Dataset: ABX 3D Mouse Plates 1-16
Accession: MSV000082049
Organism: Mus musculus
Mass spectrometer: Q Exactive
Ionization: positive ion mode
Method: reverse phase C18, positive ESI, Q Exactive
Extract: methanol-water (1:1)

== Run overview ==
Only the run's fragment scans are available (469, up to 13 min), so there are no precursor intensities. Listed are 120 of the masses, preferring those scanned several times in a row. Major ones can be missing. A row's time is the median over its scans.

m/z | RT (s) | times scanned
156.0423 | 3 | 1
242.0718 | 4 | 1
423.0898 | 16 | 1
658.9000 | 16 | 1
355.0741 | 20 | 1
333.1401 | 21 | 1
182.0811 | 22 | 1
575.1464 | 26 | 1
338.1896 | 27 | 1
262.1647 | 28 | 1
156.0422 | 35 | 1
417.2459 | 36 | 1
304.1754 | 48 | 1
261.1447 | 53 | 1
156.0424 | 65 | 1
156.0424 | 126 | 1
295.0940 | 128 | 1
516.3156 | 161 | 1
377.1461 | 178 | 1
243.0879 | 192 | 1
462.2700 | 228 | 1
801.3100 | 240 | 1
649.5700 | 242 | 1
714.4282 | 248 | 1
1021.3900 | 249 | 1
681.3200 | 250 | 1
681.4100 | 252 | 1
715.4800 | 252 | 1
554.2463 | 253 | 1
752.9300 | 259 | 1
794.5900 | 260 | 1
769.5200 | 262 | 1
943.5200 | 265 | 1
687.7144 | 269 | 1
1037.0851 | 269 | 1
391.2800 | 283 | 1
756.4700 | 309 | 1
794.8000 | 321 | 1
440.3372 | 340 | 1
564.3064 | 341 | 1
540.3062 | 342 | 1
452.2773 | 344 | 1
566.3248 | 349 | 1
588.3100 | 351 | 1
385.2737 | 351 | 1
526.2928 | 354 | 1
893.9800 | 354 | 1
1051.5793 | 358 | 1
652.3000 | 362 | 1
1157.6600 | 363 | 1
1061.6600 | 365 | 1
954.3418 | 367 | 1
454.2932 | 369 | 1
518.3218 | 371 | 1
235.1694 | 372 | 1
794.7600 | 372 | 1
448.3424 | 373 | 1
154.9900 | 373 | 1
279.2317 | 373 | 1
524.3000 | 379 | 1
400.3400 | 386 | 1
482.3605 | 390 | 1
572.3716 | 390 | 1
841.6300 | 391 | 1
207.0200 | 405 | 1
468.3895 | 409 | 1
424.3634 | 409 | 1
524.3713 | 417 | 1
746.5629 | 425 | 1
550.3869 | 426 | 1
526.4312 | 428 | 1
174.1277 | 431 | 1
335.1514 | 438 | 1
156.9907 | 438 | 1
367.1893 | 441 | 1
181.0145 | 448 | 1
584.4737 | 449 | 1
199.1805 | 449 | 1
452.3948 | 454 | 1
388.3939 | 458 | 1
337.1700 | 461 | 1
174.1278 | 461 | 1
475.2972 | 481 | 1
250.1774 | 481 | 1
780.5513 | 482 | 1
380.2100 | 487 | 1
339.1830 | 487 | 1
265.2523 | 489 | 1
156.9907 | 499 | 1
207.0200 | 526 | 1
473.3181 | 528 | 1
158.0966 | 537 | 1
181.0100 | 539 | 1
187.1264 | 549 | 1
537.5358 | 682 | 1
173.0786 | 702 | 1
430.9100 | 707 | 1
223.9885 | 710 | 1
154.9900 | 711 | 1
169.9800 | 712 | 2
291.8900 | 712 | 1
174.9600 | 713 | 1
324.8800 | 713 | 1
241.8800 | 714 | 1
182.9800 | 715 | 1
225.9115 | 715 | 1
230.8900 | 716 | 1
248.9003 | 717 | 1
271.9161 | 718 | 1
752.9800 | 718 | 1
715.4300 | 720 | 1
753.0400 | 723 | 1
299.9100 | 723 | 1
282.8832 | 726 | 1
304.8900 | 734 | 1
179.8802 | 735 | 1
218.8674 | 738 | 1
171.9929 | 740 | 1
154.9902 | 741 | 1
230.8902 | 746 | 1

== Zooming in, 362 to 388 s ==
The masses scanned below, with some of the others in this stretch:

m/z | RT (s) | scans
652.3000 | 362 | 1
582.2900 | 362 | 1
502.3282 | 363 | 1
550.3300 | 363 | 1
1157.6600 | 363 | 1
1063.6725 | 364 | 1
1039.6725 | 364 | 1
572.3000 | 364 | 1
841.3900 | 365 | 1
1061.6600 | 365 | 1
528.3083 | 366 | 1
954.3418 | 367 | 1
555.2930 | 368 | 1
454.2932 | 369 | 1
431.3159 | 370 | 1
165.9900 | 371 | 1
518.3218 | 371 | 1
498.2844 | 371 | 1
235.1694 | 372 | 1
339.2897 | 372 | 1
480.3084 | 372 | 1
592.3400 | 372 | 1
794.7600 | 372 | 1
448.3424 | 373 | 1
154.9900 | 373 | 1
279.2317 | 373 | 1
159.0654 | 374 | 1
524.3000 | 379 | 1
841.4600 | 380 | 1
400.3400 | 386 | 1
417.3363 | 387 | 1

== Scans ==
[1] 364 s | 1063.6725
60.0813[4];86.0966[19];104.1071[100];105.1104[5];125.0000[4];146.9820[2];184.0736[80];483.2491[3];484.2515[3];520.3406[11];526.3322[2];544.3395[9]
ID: Tentative composition C54H101N2O14P2+. Another ion of the same compound would help confirm this. Estimated probability 0.50.
Peak assignments:
- 184.0736 C5H15NO4P+
- 125.0000 C2H6O4P+
- 104.1071 C5H14NO+
- 86.0966 C5H12N+

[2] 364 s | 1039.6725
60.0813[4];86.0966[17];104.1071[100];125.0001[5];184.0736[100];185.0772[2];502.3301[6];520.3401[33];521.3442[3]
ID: Tentative composition C52H101N2O14P2+. Estimated probability 0.84.
Peak assignments:
- 184.0736 C5H15NO4P+
- 125.0001 C2H6O4P+
- 104.1071 C5H14NO+
- 86.0966 C5H12N+
- 60.0813 C3H10N+

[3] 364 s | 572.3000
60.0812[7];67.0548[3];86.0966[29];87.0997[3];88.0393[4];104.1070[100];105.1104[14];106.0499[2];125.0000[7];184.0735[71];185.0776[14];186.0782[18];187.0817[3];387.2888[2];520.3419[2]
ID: Tentatively the lipid LPS 22:5 (C28H46NO9P, [M+H]+). This scan alone may not settle the call. Estimated probability 0.57.
Peak assignments:
- 184.0735 C5H15NO4P+
- 125.0000 C2H6O4P+
- 104.1070 C5H14NO+
- 86.0966 C5H12N+
- 60.0812 C3H10N+

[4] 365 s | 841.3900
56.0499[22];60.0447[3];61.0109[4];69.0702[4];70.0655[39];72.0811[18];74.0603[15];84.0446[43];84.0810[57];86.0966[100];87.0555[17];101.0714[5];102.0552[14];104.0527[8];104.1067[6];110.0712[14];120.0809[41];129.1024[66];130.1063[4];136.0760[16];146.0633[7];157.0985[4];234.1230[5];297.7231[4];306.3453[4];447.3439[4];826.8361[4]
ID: By mass alone: 136.0760 C8H10NO+, 129.1024 C6H13N2O+, 120.0809 C8H10N+, 110.0712 C5H8N3+, 104.1067 C5H14NO+, 102.0552 C4H8NO2+, 87.0555 C3H7N2O+, 86.0966 C5H12N+, 84.0810 C5H10N+, 84.0446 C4H6NO+, 74.0603 C3H8NO+, 72.0811 C4H10N+, 70.0655 C4H8N+, 56.0499 C3H6N+.

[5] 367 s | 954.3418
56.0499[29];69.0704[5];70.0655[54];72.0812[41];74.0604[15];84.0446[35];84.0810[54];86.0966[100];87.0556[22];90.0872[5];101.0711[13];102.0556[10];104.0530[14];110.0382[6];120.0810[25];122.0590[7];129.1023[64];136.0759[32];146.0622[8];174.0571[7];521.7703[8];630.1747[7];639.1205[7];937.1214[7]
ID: By mass alone: 136.0759 C8H10NO+, 129.1023 C6H13N2O+, 120.0810 C8H10N+, 102.0556 C4H8NO2+, 101.0711 C4H9N2O+, 87.0556 C3H7N2O+, 86.0966 C5H12N+, 84.0810 C5H10N+, 84.0446 C4H6NO+, 74.0604 C3H8NO+, 72.0812 C4H10N+, 70.0655 C4H8N+, 69.0704 C5H9+, 56.0499 C3H6N+.

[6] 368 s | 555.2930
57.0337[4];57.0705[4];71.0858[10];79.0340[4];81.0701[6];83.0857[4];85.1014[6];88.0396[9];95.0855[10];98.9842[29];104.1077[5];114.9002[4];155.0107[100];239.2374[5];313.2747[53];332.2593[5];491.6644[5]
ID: Tentatively the lipid LPI 16:0 (C25H49O12P, [M+H-H2O]+). Estimated probability 0.63.
Peak assignments:
- 313.2747 C19H37O3+
- 239.2374 C16H31O+
- 155.0107 C3H8O5P+
- 98.9842 H4O4P+
- 95.0855 C7H11+
- 85.1014 C6H13+
- 83.0857 C6H11+
- 81.0701 C6H9+
- 71.0858 C5H11+
- 57.0705 C4H9+
- 57.0337 C3H5O+

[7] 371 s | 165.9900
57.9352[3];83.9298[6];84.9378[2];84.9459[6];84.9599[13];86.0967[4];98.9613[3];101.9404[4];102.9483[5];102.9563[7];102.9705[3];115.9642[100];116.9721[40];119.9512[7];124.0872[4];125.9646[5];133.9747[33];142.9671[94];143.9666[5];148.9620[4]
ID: Reads as inorganic or metal-containing ion. Estimated probability 0.80.

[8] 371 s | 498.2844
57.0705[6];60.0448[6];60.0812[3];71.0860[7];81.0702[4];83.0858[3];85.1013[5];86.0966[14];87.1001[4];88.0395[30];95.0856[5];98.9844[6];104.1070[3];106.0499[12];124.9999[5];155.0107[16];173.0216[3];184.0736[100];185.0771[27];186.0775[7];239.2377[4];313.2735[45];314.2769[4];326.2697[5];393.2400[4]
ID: Tentatively the lipid LPS 16:0 (C22H44NO9P, [M+H]+). Estimated probability 0.56.
Peak assignments:
- 326.2697 C19H36NO3+
- 313.2735 C19H37O3+
- 184.0736 C5H15NO4P+
- 155.0107 C3H8O5P+
- 124.9999 C2H6O4P+
- 106.0499 C3H8NO3+
- 98.9844 H4O4P+
- 95.0856 C7H11+
- 88.0395 C3H6NO2+
- 86.0966 C5H12N+
- 85.1013 C6H13+
- 71.0860 C5H11+
- 60.0448 C2H6NO+
- 57.0705 C4H9+

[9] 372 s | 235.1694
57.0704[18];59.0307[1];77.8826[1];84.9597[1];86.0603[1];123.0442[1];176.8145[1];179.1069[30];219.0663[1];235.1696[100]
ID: [M+H]+ of C15H22O2, probably 3,5-Ditert-butyl-4-hydroxybenzaldehyde, CC(C)(C)c1cc(C=O)cc(C(C)(C)C)c1O. Estimated probability 0.88.
Possible structures for C15H22O2 [M+H]+ (probability):
- 3,5-Ditert-butyl-4-hydroxybenzaldehyde, CC(C)(C)c1cc(C=O)cc(C(C)(C)C)c1O 88%
- 3,5-Di-tert-butylsalicylaldehyde, CC(C)(C)c1cc(C=O)c(O)c(C(C)(C)C)c1 6%
- something else 6%
Peak assignments:
- 235.1696 precursor
- 179.1069 C11H15O2+ (*c1cc(C=O)cc(C(C)(C)C)c1O)
- 123.0442 C7H7O2+
- 57.0704 C4H9+ (*C(C)(C)C)

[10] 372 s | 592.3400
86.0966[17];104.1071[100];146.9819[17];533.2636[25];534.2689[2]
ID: Tentatively the lipid LPC 22:5 (C30H52NO7P, [M+Na]+). Estimated probability 0.57.
Peak assignments:
- 533.2636 C27H43NaO7P+
- 146.9819 C2H5NaO4P+
- 104.1071 C5H14NO+
- 86.0966 C5H12N+

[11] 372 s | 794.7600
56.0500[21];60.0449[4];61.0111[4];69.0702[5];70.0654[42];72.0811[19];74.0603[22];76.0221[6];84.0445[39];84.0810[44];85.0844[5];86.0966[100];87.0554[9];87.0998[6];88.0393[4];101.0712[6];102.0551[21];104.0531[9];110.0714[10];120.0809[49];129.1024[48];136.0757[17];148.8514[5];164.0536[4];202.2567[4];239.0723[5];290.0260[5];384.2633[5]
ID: By mass alone: 136.0757 C8H10NO+, 129.1024 C6H13N2O+, 120.0809 C8H10N+, 110.0714 C5H8N3+, 102.0551 C4H8NO2+, 101.0712 C4H9N2O+, 87.0554 C3H7N2O+, 86.0966 C5H12N+, 84.0810 C5H10N+, 84.0445 C4H6NO+, 74.0603 C3H8NO+, 72.0811 C4H10N+, 70.0654 C4H8N+, 69.0702 C5H9+, 56.0500 C3H6N+.

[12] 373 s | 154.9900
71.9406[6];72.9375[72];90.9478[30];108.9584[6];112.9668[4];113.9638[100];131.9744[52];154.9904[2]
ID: Reads as inorganic or metal-containing ion. Estimated probability 0.80.

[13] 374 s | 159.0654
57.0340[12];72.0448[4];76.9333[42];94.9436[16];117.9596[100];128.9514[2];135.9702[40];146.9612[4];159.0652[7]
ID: Reads as inorganic or metal-containing ion. Estimated probability 0.80.

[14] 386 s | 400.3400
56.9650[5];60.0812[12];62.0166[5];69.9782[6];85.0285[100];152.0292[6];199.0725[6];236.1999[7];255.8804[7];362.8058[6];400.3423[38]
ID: Tentative composition C23H46NO4+. This scan alone may not settle the call. Estimated probability 0.70.
Peak assignments:
- 400.3423 precursor
- 85.0285 C4H5O2+
- 60.0812 C3H10N+

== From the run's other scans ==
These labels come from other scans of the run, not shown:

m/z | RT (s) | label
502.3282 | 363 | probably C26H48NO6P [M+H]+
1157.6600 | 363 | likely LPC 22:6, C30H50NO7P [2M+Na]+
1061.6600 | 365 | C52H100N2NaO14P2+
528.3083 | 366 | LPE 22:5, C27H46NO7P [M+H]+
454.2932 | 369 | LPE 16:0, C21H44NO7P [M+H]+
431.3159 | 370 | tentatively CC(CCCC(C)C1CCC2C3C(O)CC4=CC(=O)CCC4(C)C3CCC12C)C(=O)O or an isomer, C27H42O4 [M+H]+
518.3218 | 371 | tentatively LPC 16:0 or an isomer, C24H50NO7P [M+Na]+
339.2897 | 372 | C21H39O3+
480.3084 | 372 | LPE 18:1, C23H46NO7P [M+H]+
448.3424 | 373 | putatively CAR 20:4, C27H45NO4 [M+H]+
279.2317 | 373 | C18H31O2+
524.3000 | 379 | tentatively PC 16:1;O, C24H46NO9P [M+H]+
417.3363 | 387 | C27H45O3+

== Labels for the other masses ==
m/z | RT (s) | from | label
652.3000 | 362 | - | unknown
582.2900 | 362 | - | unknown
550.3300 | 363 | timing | probably [M+H-H2O]+ of the molecule that gives 1157.6600 (likely LPC 22:6)
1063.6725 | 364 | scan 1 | tentatively C54H101N2O14P2+
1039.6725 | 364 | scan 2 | tentatively C52H101N2O14P2+
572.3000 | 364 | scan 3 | tentatively LPS 22:5, C28H46NO9P [M+H]+
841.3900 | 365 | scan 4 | unknown
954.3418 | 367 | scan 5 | unknown
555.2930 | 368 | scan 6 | tentatively LPI 16:0, C25H49O12P [M+H-H2O]+
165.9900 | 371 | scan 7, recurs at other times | probably an inorganic or metal-containing ion (perhaps background, or a peak's tail)
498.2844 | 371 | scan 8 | tentatively LPS 16:0, C22H44NO9P [M+H]+
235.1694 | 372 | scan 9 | likely 3,5-Ditert-butyl-4-hydroxybenzaldehyde, C15H22O2 [M+H]+, usually a lab contaminant
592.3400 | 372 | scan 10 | tentatively LPC 22:5, C30H52NO7P [M+Na]+
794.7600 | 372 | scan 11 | unknown
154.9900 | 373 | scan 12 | probably an inorganic or metal-containing ion
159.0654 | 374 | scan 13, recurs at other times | probably an inorganic or metal-containing ion (perhaps background, or a peak's tail)
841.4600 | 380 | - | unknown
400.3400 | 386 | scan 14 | tentatively C23H46NO4+

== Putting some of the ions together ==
- At 363 s, 2 masses probably come from one molecule, likely LPC 22:6 (C30H50NO7P): 1157.6600 [2M+Na]+ and 550.3300 [M+H-H2O]+.